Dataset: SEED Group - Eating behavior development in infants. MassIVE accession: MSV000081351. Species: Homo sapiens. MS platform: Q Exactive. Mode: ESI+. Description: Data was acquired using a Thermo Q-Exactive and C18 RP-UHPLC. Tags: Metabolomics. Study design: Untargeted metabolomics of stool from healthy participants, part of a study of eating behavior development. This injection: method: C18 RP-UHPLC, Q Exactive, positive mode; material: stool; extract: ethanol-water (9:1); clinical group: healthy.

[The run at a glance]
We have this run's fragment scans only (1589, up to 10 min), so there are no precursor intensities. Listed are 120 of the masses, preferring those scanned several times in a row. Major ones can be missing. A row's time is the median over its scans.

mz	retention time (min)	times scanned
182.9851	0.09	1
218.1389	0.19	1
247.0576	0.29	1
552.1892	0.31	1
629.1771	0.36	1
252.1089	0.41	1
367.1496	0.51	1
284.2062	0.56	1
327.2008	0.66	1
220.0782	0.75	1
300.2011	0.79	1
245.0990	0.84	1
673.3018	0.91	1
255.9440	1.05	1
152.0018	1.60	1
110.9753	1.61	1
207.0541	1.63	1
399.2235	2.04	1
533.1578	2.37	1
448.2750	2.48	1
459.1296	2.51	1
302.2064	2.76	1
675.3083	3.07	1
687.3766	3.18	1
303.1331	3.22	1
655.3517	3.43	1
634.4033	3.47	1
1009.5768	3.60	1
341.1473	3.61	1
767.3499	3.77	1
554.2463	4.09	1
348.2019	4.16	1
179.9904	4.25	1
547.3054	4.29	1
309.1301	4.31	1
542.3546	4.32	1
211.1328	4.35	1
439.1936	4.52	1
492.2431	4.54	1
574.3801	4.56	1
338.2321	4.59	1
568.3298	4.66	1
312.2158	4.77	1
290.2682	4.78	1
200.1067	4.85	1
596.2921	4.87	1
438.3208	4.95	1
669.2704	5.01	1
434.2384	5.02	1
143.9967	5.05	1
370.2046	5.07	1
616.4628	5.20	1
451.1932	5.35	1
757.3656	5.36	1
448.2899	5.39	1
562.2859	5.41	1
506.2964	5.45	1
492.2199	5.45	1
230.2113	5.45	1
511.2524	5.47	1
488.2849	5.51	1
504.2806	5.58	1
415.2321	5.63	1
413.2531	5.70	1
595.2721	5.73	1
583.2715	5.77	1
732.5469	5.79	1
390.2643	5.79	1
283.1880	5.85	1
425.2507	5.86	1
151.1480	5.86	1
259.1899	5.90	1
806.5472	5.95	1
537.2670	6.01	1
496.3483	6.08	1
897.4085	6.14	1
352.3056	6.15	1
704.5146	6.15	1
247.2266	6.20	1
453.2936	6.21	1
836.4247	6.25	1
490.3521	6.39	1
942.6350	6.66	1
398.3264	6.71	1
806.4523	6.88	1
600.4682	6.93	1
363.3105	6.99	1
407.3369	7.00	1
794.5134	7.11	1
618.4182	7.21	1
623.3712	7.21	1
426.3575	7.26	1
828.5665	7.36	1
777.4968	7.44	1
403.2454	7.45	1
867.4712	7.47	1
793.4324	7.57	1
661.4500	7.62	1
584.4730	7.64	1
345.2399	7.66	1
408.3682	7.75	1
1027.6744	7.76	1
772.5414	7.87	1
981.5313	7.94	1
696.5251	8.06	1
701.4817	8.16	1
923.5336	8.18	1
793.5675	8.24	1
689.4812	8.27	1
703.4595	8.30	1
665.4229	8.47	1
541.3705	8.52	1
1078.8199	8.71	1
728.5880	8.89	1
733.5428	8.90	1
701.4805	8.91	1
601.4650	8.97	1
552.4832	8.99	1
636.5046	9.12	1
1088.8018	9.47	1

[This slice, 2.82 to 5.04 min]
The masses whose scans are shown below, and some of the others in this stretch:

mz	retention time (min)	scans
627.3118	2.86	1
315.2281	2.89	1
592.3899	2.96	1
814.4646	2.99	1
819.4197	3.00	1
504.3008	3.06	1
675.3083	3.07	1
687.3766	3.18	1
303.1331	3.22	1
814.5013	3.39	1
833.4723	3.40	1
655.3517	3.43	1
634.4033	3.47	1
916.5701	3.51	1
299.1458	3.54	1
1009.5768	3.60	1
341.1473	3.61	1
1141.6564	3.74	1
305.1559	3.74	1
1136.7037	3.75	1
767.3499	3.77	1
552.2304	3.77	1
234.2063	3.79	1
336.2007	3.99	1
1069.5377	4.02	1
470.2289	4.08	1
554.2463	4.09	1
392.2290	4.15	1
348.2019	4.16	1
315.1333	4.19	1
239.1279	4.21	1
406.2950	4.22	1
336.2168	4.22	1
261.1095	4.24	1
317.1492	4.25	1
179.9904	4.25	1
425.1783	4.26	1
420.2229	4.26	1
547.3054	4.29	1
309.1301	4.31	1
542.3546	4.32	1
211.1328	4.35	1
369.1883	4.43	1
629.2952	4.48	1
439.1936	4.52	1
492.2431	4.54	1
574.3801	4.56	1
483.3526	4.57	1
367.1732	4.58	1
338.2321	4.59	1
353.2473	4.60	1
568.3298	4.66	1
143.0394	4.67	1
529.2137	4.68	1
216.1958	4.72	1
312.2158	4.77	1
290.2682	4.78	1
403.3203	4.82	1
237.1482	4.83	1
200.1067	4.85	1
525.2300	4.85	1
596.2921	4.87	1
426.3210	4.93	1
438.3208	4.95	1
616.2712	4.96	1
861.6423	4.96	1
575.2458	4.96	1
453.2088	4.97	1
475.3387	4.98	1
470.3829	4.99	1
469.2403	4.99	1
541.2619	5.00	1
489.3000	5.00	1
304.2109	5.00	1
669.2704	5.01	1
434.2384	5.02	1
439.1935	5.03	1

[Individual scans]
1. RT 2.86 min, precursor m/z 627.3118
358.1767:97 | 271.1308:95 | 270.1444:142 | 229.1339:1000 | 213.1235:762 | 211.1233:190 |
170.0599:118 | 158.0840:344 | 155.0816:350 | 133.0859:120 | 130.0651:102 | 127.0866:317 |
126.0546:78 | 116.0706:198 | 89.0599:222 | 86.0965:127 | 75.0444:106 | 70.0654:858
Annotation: Small ions: 155.0816 C7H11N2O2+, 130.0651 C9H8N+, 127.0866 C6H11N2O+, 116.0706 C5H10NO2+, 89.0599 C4H9O2+, 86.0965 C5H12N+, 75.0444 C3H7O2+, 70.0654 C4H8N+.

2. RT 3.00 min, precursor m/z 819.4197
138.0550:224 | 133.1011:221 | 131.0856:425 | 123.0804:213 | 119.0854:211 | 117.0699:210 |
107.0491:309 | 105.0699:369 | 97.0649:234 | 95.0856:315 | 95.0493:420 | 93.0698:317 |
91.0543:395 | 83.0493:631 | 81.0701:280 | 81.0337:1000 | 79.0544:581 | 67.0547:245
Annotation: C34H68NaO20+; most likely C17H34O10 as [2M+Na]+. No structure assigned. This ion alone may not settle the call. (p = 0.81).
Fragment ions:
- 67.0547 C5H7+
- 79.0544 C6H7+
- 81.0337 C5H5O+
- 81.0701 C6H9+
- 83.0493 C5H7O+
- 91.0543 C7H7+
- 93.0698 C7H9+
- 95.0493 C6H7O+
- 95.0856 C7H11+
- 97.0649 C6H9O+
- 105.0699 C8H9+
- 107.0491 C7H7O+
- 117.0699 C9H9+
- 119.0854 C9H11+
- 123.0804 C8H11O+
- 131.0856 C10H11+

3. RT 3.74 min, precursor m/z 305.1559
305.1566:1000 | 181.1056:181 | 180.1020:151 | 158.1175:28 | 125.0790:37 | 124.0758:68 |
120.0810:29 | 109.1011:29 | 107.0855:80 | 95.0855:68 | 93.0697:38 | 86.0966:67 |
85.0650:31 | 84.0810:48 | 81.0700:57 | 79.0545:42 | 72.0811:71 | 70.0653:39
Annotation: Small ions: 109.1011 C8H13+, 107.0855 C8H11+, 95.0855 C7H11+, 93.0697 C7H9+, 86.0966 C5H12N+, 85.0650 C5H9O+, 84.0810 C5H10N+, 81.0700 C6H9+, 79.0545 C6H7+, 72.0811 C4H10N+, 70.0653 C4H8N+.

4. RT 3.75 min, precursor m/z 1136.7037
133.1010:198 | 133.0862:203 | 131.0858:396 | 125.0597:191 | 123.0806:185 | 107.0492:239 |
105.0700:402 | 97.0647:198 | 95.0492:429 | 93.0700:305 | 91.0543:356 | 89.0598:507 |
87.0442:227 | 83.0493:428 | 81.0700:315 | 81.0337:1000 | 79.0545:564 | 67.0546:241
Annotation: [M+NH4]+ of C50H102O26; best candidate, uncertain: OCCOCCOCCOCCOCCOCCOCCOCCOCCOCCOCCOCCOCCOCCOCCOCCOCCOCCOCCOCCOCCOCCOCCOCCOCCO. A better scan would help confirm this. (p = 0.58).
Fragment ions:
- 67.0546 C5H7+
- 79.0545 C6H7+
- 81.0337 C5H5O+
- 81.0700 C6H9+
- 83.0493 C5H7O+
- 87.0442 C4H7O2+
- 89.0598 C4H9O2+
- 91.0543 C7H7+
- 93.0700 C7H9+
- 95.0492 C6H7O+
- 97.0647 C6H9O+
- 105.0700 C8H9+
- 107.0492 C7H7O+
- 123.0806 C8H11O+
- 125.0597 C7H9O2+
- 131.0858 C10H11+
Possible structures for C50H102O26 [M+NH4]+ (probability):
- OCCOCCOCCOCCOCCOCCOCCOCCOCCOCCOCCOCCOCCOCCOCCOCCOCCOCCOCCOCCOCCOCCOCCOCCOCCO: 0.58
- other: 0.42

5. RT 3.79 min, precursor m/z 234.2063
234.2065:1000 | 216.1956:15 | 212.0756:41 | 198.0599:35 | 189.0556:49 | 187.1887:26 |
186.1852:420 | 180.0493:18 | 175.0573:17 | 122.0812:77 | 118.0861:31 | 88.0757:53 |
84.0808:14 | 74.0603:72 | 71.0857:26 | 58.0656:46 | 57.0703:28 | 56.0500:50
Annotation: [M+H]+ of C12H27NO3; best candidate, uncertain: N,N-bis(2-hydroxyethyl)octan-1-amine oxide, CCCCCCCC[N+]([O-])(CCO)CCO. (p = 0.51).
Fragment ions:
- 56.0500 C3H6N+
- 57.0703 C4H9+ (C8H19NO3 lost)
- 58.0656 C3H8N+ (C9H20O3 lost)
- 71.0857 C5H11+ (C7H17NO3 lost)
- 74.0603 C3H8NO+ (C9H20O2 lost)
- 88.0757 C4H10NO+ (C8H18O2 lost)
- 118.0861 C5H12NO2+ (C7H16O lost)
- 122.0812 C4H12NO3+ (C8H16 lost)
- 186.1852 C11H24NO+ (CH4O2 lost)
- 234.2065 C12H28NO3+ (precursor)
Possible structures for C12H27NO3 [M+H]+ (probability):
- N,N-bis(2-hydroxyethyl)octan-1-amine oxide, CCCCCCCC[N+]([O-])(CCO)CCO: 0.51
- CCCCC(CC)C[N+]([O-])(CCO)CCO (in silico): 0.03
- other: 0.46

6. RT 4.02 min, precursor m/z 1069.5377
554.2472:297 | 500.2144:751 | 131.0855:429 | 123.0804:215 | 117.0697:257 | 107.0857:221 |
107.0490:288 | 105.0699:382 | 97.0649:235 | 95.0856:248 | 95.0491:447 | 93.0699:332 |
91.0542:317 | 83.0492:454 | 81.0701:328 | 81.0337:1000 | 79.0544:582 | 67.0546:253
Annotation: Small ions: 131.0855 C10H11+, 123.0804 C8H11O+, 117.0697 C9H9+, 107.0857 C8H11+, 105.0699 C8H9+, 97.0649 C6H9O+, 95.0856 C7H11+, 95.0491 C6H7O+, 93.0699 C7H9+, 91.0542 C7H7+, 83.0492 C5H7O+, 81.0701 C6H9+, 81.0337 C5H5O+, 79.0544 C6H7+, 67.0546 C5H7+.

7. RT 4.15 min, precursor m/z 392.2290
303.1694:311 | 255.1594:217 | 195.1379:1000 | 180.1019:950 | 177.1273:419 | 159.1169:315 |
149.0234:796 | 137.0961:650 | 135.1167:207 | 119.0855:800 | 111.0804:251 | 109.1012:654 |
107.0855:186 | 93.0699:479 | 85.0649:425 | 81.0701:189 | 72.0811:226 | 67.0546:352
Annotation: Ion formula probably C18H34NO8+. This ion alone may not settle the call. (p = 0.59).
Fragment ions:
- 67.0546 C5H7+
- 81.0701 C6H9+
- 85.0649 C5H9O+
- 93.0699 C7H9+
- 107.0855 C8H11+
- 109.1012 C8H13+
- 111.0804 C7H11O+
- 119.0855 C9H11+
- 135.1167 C10H15+
- 137.0961 C9H13O+
- 149.0234 C8H5O3+
- 159.1169 C12H15+
- 177.1273 C12H17O+
- 180.1019 C10H14NO2+
- 195.1379 C12H19O2+ (C6H15NO6 lost)
- 255.1594 C14H23O4+ (C4H11NO4 lost)

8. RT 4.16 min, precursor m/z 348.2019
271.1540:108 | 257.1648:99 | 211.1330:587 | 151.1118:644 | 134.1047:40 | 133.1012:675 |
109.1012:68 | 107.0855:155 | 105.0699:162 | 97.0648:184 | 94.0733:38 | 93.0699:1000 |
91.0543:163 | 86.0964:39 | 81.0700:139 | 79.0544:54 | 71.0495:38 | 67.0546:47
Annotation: C16H30NO7+; most likely C16H26O7 as [M+NH4]+. No structure assigned. (p = 1.00).
Fragment ions:
- 67.0546 C5H7+
- 79.0544 C6H7+
- 81.0700 C6H9+
- 91.0543 C7H7+
- 93.0699 C7H9+
- 97.0648 C6H9O+
- 105.0699 C8H9+
- 107.0855 C8H11+
- 109.1012 C8H13+
- 151.1118 C10H15O+ (C6H15NO6 lost)
- 211.1330 C12H19O3+ (C4H11NO4 lost)
- 271.1540 C14H23O5+ (C2H7NO2 lost)

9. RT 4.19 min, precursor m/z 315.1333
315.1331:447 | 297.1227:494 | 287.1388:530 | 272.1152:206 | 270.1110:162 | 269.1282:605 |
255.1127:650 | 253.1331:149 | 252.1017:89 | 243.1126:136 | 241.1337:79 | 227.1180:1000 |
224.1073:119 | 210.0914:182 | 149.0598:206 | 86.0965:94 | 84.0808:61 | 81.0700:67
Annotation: C17H19N2O4+; most likely C17H18N2O4 as [M+H]+. No structure assigned. (p = 0.94).
Fragment ions:
- 81.0700 C6H9+
- 84.0808 C5H10N+
- 86.0965 C5H12N+
- 149.0598 C9H9O2+ (C8H10N2O2 lost)
- 210.0914 C14H12NO+ (C3H7NO3 lost)
- 224.1073 C15H14NO+ (C2H5NO3 lost)
- 227.1180 C14H15N2O+ (C3H4O3 lost)
- 241.1337 C15H17N2O+ (C2H2O3 lost)
- 243.1126 C14H15N2O2+ (C3H4O2 lost)
- 252.1017 C16H14NO2+ (CH5NO2 lost)
- 253.1331 C16H17N2O+ (CH2O3 lost)
- 255.1127 C15H15N2O2+ (C2H4O2 lost)
- 269.1282 C16H17N2O2+ (CH2O2 lost)
- 272.1152 C15H16N2O3+•
- 287.1388 C16H19N2O3+ (CO lost)
- 297.1227 C17H17N2O3+ (H2O lost)
- 315.1331 C17H19N2O4+ (precursor)
Possible structures for C17H18N2O4 [M+H]+ (probability):
- C=CC1=C(C)C(=O)NC1=Cc1[nH]c(C=O)c(CCC(=O)O)c1C: 0.18
- C=CC1=C(C)C(=Cc2[nH]c(C=O)c(CCC(=O)O)c2C)NC1=O: 0.09
- other: 0.73

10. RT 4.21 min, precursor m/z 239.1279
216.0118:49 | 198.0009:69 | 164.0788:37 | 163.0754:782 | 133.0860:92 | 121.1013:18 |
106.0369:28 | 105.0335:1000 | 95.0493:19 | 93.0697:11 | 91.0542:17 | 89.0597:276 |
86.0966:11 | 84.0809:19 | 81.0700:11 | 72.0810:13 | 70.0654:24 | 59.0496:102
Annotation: C13H19O4+; most likely C13H18O4 as [M+H]+. No structure assigned. (p = 0.97).
Fragment ions:
- 59.0496 C3H7O+ (C10H12O3 lost)
- 89.0597 C4H9O2+ (C9H10O2 lost)
- 105.0335 C7H5O+ (C6H14O3 lost)
- 163.0754 C10H11O2+ (C3H8O2 lost)
Possible structures for C13H18O4 [M+H]+ (probability):
- 2-[2-(2-methoxyethoxy)ethoxy]-1-phenylethanone, COCCOCCOCC(=O)c1ccccc1: 0.14
- 1-(2-hydroxypropoxy)propan-2-yl benzoate, CC(O)COCC(C)OC(=O)c1ccccc1: 0.09
- other: 0.77

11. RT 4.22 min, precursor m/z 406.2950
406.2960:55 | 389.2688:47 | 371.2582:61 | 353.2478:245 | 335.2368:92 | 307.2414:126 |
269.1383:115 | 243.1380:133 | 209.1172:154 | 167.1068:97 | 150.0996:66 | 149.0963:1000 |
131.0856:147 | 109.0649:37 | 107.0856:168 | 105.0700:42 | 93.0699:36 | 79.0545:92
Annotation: C24H40NO4+; most likely C24H36O4 as [M+NH4]+. No structure assigned. (p = 0.94). Class: Steroids and steroid derivatives.
Fragment ions:
- 79.0545 C6H7+
- 105.0700 C8H9+
- 107.0856 C8H11+
- 131.0856 C10H11+
- 149.0963 C10H13O+
- 167.1068 C10H15O2+
- 209.1172 C12H17O3+ (C12H23NO lost)
- 307.2414 C23H31+
- 335.2368 C24H31O+
- 353.2478 C24H33O2+ (2 H2O + NH3 lost)
- 371.2582 C24H35O3+ (H2O + NH3 lost)
- 389.2688 C24H37O4+ (NH3 lost)
- 406.2960 C24H40NO4+ (precursor)
Possible structures for C24H36O4 [M+NH4]+ (probability):
- 9(11),(5beta)-Cholenic acid-3alpha-ol-12-one, CC(CCC(=O)O)C1CCC2C3CCC4CC(O)CCC4(C)C3=CC(=O)C12C: 0.15
- other: 0.85

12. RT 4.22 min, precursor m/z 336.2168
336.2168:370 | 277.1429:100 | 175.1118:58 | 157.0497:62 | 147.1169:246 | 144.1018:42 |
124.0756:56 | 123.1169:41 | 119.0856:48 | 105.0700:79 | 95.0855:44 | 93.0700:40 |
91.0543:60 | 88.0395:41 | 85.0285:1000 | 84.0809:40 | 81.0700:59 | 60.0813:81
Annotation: Ion formula C19H30NO4+; adduct and structure open. (p = 1.00).
Fragment ions:
- 60.0813 C3H10N+
- 81.0700 C6H9+
- 85.0285 C4H5O2+
- 88.0395 C3H6NO2+
- 91.0543 C7H7+
- 95.0855 C7H11+
- 105.0700 C8H9+
- 119.0856 C9H11+
- 123.1169 C9H15+
- 124.0756 C7H10NO+
- 144.1018 C7H14NO2+ (C12H16O2 lost)
- 147.1169 C11H15+ (C8H15NO4 lost)
- 157.0497 C7H9O4+ (C12H21N lost)
- 175.1118 C12H15O+ (C7H15NO3 lost)
- 277.1429 C16H21O4+ (C3H9N lost)
- 336.2168 C19H30NO4+ (precursor)

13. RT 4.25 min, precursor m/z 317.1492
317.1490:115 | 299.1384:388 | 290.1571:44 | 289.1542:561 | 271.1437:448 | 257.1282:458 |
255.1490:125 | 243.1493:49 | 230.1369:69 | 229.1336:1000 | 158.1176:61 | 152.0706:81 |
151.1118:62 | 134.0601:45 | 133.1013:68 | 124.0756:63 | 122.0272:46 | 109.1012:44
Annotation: C17H21N2O4+; most likely C17H20N2O4 as [M+H]+. No structure assigned. (p = 0.84). Class: Tetrapyrroles and derivatives.
Fragment ions:
- 109.1012 C8H13+
- 124.0756 C7H10NO+ (C10H11NO3 lost)
- 134.0601 C8H8NO+ (C9H13NO3 lost)
- 151.1118 C10H15O+ (C7H6N2O3 lost)
- 152.0706 C8H10NO2+ (C9H11NO2 lost)
- 158.1176 C8H16NO2+ (C9H5NO2 lost)
- 229.1336 C14H17N2O+ (C3H4O3 lost)
- 243.1493 C15H19N2O+ (C2H2O3 lost)
- 255.1490 C16H19N2O+ (CH2O3 lost)
- 257.1282 C15H17N2O2+ (C2H4O2 lost)
- 271.1437 C16H19N2O2+ (CH2O2 lost)
- 289.1542 C16H21N2O3+ (CO lost)
- 299.1384 C17H19N2O3+ (H2O lost)
- 317.1490 C17H21N2O4+ (precursor)
Possible structures for C17H20N2O4 [M+H]+ (probability):
- CCC1=C(C)C(=O)NC1=Cc1[nH]c(C=O)c(CCC(=O)O)c1C (in silico): 0.11
- CCC1=C(C)C(=Cc2[nH]c(C=O)c(CCC(=O)O)c2C)NC1=O (in silico): 0.05
- other: 0.84

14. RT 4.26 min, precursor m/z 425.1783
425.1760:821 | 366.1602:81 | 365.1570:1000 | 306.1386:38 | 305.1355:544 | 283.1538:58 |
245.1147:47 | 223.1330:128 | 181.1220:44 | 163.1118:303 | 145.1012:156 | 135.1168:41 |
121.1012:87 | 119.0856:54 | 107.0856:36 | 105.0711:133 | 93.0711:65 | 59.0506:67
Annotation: C19H30NaO9+; most likely C19H30O9 as [M+Na]+. No structure assigned. (p = 0.97).
Fragment ions:
- 119.0856 C9H11+
- 135.1168 C10H15+
- 145.1012 C11H13+
- 163.1118 C11H15O+
- 181.1220 C11H17O2+
- 223.1330 C13H19O3+
- 245.1147 C13H18NaO3+ (C6H12O6 lost)
- 283.1538 C15H23O5+ (C4H7NaO4 lost)
- 305.1355 C15H22NaO5+ (C4H8O4 lost)
- 365.1570 C17H26NaO7+ (C2H4O2 lost)
- 425.1760 C19H30NaO9+ (precursor)
Possible structures for C19H30O9 [M+Na]+ (probability):
- CCC(OC(C)=O)C(C)C1OC(OC(C)=O)(C(=O)OC)CC(OC(C)=O)C1C: 0.07
- CC(=O)OCC(OC(C)=O)C(OC(C)=O)C1OC(C)(C)CC(OC(C)=O)C1C: 0.05
- CCC(OC(C)=O)C(OC(C)=O)C1OC(C)(C(=O)OC)CC(OC(C)=O)C1C: 0.04
- CCC(OC(C)=O)C(OC(C)=O)C1OC(OC(C)=O)(C(=O)OC)CC(C)C1C: 0.04
- other: 0.80

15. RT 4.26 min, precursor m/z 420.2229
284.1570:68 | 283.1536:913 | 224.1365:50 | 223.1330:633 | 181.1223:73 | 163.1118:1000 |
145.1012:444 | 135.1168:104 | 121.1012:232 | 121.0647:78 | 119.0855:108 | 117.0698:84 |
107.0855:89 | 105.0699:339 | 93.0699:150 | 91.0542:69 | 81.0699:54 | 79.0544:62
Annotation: Elutes with scan 14, and together they fit one molecule, C19H30O9, as [M+Na]+ there and [M+NH4]+ here. That would make the ion C19H34NO9+.
Fragment ions:
- 79.0544 C6H7+
- 81.0699 C6H9+
- 91.0542 C7H7+
- 93.0699 C7H9+
- 105.0699 C8H9+
- 107.0855 C8H11+
- 117.0698 C9H9+
- 119.0855 C9H11+
- 121.0647 C8H9O+
- 135.1168 C10H15+
- 145.1012 C11H13+
- 163.1118 C11H15O+
- 181.1223 C11H17O2+
- 223.1330 C13H19O3+ (C6H15NO6 lost)
- 283.1536 C15H23O5+ (C4H11NO4 lost)
Possible structures for C19H30O9 [M+NH4]+ (probability):
- CC(=O)OCC(OC(C)=O)C(OC(C)=O)C1OC(C)(C)CC(OC(C)=O)C1C: 0.07
- CCC(OC(C)=O)C(C)C1OC(OC(C)=O)(C(=O)OC)CC(OC(C)=O)C1C: 0.03
- other: 0.90

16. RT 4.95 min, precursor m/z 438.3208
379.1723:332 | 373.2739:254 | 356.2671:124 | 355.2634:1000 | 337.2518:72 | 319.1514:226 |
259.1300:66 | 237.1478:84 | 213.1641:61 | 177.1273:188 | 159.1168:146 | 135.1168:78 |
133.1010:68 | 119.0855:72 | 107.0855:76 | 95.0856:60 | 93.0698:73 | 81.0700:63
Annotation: Ion formula probably C25H44NO5+. (p = 0.59).
Fragment ions:
- 81.0700 C6H9+
- 93.0698 C7H9+
- 95.0856 C7H11+
- 107.0855 C8H11+
- 119.0855 C9H11+
- 135.1168 C10H15+
- 159.1168 C12H15+
- 177.1273 C12H17O+
- 213.1641 C16H21+
- 237.1478 C14H21O3+
- 337.2518 C24H33O+
- 355.2634 C24H35O2+
- 373.2739 C24H37O3+

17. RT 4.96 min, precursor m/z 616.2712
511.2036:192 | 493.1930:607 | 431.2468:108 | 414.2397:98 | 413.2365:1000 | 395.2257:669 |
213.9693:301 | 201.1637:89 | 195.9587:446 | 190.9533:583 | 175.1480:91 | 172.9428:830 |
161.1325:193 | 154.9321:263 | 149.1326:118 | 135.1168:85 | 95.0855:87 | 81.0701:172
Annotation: Small ions: 161.1325 C12H17+, 149.1326 C11H17+, 135.1168 C10H15+, 95.0855 C7H11+, 81.0701 C6H9+.

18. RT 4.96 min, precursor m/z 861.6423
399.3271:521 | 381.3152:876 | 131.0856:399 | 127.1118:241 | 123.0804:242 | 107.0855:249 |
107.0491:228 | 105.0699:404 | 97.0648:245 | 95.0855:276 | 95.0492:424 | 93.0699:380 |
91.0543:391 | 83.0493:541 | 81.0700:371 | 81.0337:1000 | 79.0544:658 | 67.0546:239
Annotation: Small ions: 131.0856 C10H11+, 127.1118 C8H15O+, 123.0804 C8H11O+, 107.0855 C8H11+, 107.0491 C7H7O+, 105.0699 C8H9+, 97.0648 C6H9O+, 95.0855 C7H11+, 95.0492 C6H7O+, 93.0699 C7H9+, 91.0543 C7H7+, 83.0493 C5H7O+, 81.0700 C6H9+, 81.0337 C5H5O+, 79.0544 C6H7+, 67.0546 C5H7+.

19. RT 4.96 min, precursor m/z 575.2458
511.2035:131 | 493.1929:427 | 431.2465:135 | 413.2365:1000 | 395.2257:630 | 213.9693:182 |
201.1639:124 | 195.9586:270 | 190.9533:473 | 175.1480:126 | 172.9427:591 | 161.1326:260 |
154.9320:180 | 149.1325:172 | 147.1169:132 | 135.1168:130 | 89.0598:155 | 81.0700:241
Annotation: Small ions: 161.1326 C12H17+, 149.1325 C11H17+, 147.1169 C11H15+, 135.1168 C10H15+, 89.0598 C4H9O2+, 81.0700 C6H9+.

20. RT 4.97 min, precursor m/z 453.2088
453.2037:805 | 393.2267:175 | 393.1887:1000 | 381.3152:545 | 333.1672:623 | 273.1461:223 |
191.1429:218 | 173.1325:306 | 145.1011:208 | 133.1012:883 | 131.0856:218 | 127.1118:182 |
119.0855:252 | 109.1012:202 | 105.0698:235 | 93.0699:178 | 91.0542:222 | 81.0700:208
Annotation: Precursor loses C2H4O2 to 393.1887, C6H12O6 to 273.1461. Small ions: 173.1325 C13H17+, 145.1011 C11H13+, 131.0856 C10H11+, 127.1118 C8H15O+, 119.0855 C9H11+, 109.1012 C8H13+, 105.0698 C8H9+, 93.0699 C7H9+, 91.0542 C7H7+, 81.0700 C6H9+. Ranked ion formulas (unconfirmed): C21H34NaO9+, score 0.17.

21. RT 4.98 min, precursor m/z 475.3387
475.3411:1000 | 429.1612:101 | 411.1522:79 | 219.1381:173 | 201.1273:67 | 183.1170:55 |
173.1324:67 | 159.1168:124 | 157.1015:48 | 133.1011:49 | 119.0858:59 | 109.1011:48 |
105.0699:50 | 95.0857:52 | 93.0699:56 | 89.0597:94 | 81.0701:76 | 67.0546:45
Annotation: C27H48NaO5+; most likely C27H48O5 as [M+Na]+. No structure assigned. (p = 0.81).
Fragment ions:
- 67.0546 C5H7+
- 81.0701 C6H9+
- 93.0699 C7H9+
- 95.0857 C7H11+
- 105.0699 C8H9+
- 109.1011 C8H13+
- 119.0858 C9H11+
- 157.1015 C12H13+
- 159.1168 C12H15+
- 173.1324 C13H17+
- 183.1170 C14H15+
- 201.1273 C14H17O+
- 219.1381 C14H19O2+
- 475.3411 C27H48NaO5+ (precursor)

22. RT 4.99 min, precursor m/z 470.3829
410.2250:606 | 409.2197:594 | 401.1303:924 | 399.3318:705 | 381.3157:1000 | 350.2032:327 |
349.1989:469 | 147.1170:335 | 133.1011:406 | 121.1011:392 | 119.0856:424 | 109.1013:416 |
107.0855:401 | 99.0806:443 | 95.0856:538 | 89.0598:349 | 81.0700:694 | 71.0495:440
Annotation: Elutes with scan 21, and the two masses fit one molecule, C27H48O5, as [M+Na]+ there and [M+NH4]+ here. The ion is then C27H52NO5+.
Fragment ions:
- 71.0495 C4H7O+
- 81.0700 C6H9+
- 95.0856 C7H11+
- 99.0806 C6H11O+
- 107.0855 C8H11+
- 109.1013 C8H13+
- 119.0856 C9H11+
- 147.1170 C11H15+
- 381.3157 C27H41O+

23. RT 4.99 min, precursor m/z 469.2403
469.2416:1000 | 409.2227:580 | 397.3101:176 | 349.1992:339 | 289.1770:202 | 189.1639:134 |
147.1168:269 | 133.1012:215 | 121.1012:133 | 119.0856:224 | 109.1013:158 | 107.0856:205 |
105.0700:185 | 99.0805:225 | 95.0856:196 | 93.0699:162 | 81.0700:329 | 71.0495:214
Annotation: Ion formula probably C22H38NaO9+. This ion alone may not settle the call. (p = 0.72).
Fragment ions:
- 71.0495 C4H7O+
- 81.0700 C6H9+
- 93.0699 C7H9+
- 95.0856 C7H11+
- 99.0805 C6H11O+
- 105.0700 C8H9+
- 107.0856 C8H11+
- 109.1013 C8H13+
- 119.0856 C9H11+
- 147.1168 C11H15+
- 189.1639 C14H21+
- 289.1770 C16H26NaO3+ (C6H12O6 lost)
- 349.1992 C18H30NaO5+ (C4H8O4 lost)
- 409.2227 C22H33O7+
- 469.2416 C22H38NaO9+ (precursor)

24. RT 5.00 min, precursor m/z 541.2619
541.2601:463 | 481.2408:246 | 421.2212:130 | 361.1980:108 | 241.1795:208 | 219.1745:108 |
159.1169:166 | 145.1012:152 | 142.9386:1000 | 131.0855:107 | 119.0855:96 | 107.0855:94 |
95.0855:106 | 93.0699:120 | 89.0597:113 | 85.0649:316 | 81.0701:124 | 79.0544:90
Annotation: Ion formula probably C27H41O11+. A better scan would help confirm this. (p = 0.77).
Fragment ions:
- 79.0544 C6H7+
- 81.0701 C6H9+
- 85.0649 C5H9O+
- 89.0597 C4H9O2+
- 93.0699 C7H9+
- 95.0855 C7H11+
- 107.0855 C8H11+
- 119.0855 C9H11+
- 131.0855 C10H11+
- 145.1012 C11H13+
- 159.1169 C12H15+
- 219.1745 C15H23O+
- 241.1795 C14H25O3+
- 421.2212 C23H33O7+ (C4H8O4 lost)
- 541.2601 C27H41O11+ (precursor)

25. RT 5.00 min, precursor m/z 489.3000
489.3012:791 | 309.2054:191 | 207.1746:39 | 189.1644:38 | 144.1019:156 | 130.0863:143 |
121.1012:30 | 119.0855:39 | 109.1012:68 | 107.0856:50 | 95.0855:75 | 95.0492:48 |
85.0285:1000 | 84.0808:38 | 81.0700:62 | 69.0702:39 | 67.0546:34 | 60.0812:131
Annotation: Small ions: 144.1019 C7H14NO2+, 130.0863 C6H12NO2+, 109.1012 C8H13+, 95.0855 C7H11+, 85.0285 C4H5O2+, 81.0700 C6H9+, 60.0812 C3H10N+.

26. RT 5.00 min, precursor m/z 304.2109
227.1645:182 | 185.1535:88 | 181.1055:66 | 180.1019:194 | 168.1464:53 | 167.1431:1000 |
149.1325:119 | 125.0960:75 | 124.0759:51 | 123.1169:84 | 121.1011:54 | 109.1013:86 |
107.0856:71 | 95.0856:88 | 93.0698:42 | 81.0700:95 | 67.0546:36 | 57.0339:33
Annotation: C15H30NO5+; most likely C15H26O5 as [M+NH4]+. No structure assigned. (p = 0.81).
Fragment ions:
- 81.0700 C6H9+
- 93.0698 C7H9+
- 95.0856 C7H11+
- 107.0856 C8H11+
- 109.1013 C8H13+ (C7H17NO5 lost)
- 123.1169 C9H15+ (C6H15NO5 lost)
- 125.0960 C8H13O+ (C7H17NO4 lost)
- 149.1325 C11H17+
- 167.1431 C11H19O+ (C4H11NO4 lost)
- 185.1535 C11H21O2+ (C4H9NO3 lost)
- 227.1645 C13H23O3+ (C2H7NO2 lost)

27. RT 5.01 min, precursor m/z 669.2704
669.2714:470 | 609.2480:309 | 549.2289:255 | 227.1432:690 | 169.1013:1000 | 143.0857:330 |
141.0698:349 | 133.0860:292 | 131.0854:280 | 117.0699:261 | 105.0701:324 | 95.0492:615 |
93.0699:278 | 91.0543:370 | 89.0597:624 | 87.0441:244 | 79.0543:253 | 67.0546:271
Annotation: Precursor loses C2H4O2 to 609.2480. Ranked ion formulas (unconfirmed): C27H45N2O17+, score 0.59; C39H41O10+, score 0.23. If C27H45N2O17+: assigned ions: 609.2480 C25H41N2O15+, 549.2289 C23H37N2O13+, 227.1432 C16H19O+, 169.1013 C13H13+, 143.0857 C11H11+, 141.0698 C11H9+, 131.0854 C10H11+, 117.0699 C9H9+, 105.0701 C8H9+, 95.0492 C6H7O+, 93.0699 C7H9+, 91.0543 C7H7+, 89.0597 C4H9O2+, 87.0441 C4H7O2+, 79.0543 C6H7+, 67.0546 C5H7+.

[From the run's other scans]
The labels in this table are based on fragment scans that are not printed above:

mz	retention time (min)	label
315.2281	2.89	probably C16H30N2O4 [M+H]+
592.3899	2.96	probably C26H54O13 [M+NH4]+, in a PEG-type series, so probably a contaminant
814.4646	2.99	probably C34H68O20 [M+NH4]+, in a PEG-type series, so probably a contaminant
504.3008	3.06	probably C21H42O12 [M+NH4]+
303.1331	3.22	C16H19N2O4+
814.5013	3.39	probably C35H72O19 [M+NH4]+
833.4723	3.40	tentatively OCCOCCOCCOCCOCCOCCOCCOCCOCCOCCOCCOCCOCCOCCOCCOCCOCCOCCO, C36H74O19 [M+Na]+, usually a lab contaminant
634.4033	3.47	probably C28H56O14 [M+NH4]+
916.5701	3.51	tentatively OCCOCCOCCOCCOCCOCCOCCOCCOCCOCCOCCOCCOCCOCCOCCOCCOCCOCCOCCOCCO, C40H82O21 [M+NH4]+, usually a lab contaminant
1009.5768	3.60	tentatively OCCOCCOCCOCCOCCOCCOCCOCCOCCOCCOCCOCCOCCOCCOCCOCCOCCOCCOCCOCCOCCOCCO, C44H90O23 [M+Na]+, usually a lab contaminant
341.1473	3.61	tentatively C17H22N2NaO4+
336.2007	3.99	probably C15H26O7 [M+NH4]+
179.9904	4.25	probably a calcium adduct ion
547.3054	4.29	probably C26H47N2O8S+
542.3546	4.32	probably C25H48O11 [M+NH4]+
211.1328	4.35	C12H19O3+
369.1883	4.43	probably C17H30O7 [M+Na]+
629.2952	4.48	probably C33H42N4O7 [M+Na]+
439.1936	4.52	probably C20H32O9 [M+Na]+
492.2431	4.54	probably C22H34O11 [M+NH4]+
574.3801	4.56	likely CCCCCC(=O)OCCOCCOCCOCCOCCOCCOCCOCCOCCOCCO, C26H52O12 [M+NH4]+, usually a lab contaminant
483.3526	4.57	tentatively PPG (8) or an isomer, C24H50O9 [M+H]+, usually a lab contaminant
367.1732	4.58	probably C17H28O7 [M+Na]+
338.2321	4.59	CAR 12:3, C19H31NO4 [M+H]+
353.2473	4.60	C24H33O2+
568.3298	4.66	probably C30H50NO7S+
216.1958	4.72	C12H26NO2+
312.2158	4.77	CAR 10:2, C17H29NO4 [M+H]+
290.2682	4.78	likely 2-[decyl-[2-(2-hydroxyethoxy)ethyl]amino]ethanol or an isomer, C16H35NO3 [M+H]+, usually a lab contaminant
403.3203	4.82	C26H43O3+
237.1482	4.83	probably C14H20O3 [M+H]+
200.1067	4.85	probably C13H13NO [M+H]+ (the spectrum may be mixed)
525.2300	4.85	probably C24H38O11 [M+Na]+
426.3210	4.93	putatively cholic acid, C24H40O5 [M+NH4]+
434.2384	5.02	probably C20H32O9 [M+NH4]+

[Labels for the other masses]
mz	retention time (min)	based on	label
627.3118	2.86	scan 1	unlabelled
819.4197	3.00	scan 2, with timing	probably [M+Na]+ of the molecule that gives 814.4646 (C34H68O20), in a PEG-type series, so probably a contaminant
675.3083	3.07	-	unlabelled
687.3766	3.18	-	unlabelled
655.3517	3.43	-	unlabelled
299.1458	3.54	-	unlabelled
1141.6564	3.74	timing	probably [M+Na]+ of the molecule that gives 1136.7037 (C50H102O26), usually a lab contaminant
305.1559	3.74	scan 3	unlabelled
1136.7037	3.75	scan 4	tentatively OCCOCCOCCOCCOCCOCCOCCOCCOCCOCCOCCOCCOCCOCCOCCOCCOCCOCCOCCOCCOCCOCCOCCOCCOCCO, C50H102O26 [M+NH4]+, usually a lab contaminant
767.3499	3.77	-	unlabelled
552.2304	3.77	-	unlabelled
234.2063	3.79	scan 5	tentatively N,N-bis(2-hydroxyethyl)octan-1-amine oxide, C12H27NO3 [M+H]+, usually a lab contaminant
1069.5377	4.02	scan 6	unlabelled
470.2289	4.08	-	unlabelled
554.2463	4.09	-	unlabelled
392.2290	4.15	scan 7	tentatively C18H34NO8+
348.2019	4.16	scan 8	probably C16H26O7 [M+NH4]+
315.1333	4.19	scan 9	probably C17H18N2O4 [M+H]+
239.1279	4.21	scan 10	probably C13H18O4 [M+H]+
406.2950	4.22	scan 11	probably C24H36O4 [M+NH4]+
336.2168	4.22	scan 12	C19H30NO4+
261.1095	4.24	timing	probably [M+Na]+ of the molecule that gives 239.1279 (C13H18O4)
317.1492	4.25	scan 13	probably C17H20N2O4 [M+H]+
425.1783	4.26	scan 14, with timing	probably [M+Na]+ of the molecule that gives 420.2229 (C19H30O9)
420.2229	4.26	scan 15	probably C19H30O9 [M+NH4]+
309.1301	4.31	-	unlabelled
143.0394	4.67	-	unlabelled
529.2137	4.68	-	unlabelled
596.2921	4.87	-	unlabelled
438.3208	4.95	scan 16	tentatively C25H44NO5+
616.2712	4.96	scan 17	unlabelled
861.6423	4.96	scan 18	unlabelled
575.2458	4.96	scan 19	unlabelled
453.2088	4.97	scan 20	unlabelled
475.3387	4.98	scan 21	probably C27H48O5 [M+Na]+
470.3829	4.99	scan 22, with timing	probably [M+NH4]+ of the molecule that gives 475.3387 (C27H48O5)
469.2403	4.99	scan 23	tentatively C22H38NaO9+
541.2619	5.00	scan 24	tentatively C27H41O11+
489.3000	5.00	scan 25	unlabelled
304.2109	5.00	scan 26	probably C15H26O5 [M+NH4]+
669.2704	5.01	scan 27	unlabelled
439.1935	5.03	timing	probably [M+Na]+ of the molecule that gives 434.2384 (C20H32O9)

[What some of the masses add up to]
- At 2.99 min, 2 masses probably come from one molecule, C34H68O20, in a PEG-type series, so probably a contaminant: 814.4646 [M+NH4]+ and 819.4197 [M+Na]+.
- At 3.75 min, 2 masses probably come from one molecule, tentatively OCCOCCOCCOCCOCCOCCOCCOCCOCCOCCOCCOCCOCCOCCOCCOCCOCCOCCOCCOCCOCCOCCOCCOCCOCCO (C50H102O26), usually a lab contaminant: 1136.7037 [M+NH4]+ and 1141.6564 [M+Na]+.
- At 4.21 min, 2 masses probably come from one molecule, C13H18O4: 239.1279 [M+H]+ and 261.1095 [M+Na]+.
- At 4.26 min, 2 masses probably come from one molecule, C19H30O9: 420.2229 [M+NH4]+ and 425.1783 [M+Na]+.
- At 4.98 min, 2 masses probably come from one molecule, C27H48O5: 475.3387 [M+Na]+ and 470.3829 [M+NH4]+.
- At 5.02 min, 2 masses probably come from one molecule, C20H32O9: 434.2384 [M+NH4]+ and 439.1935 [M+Na]+.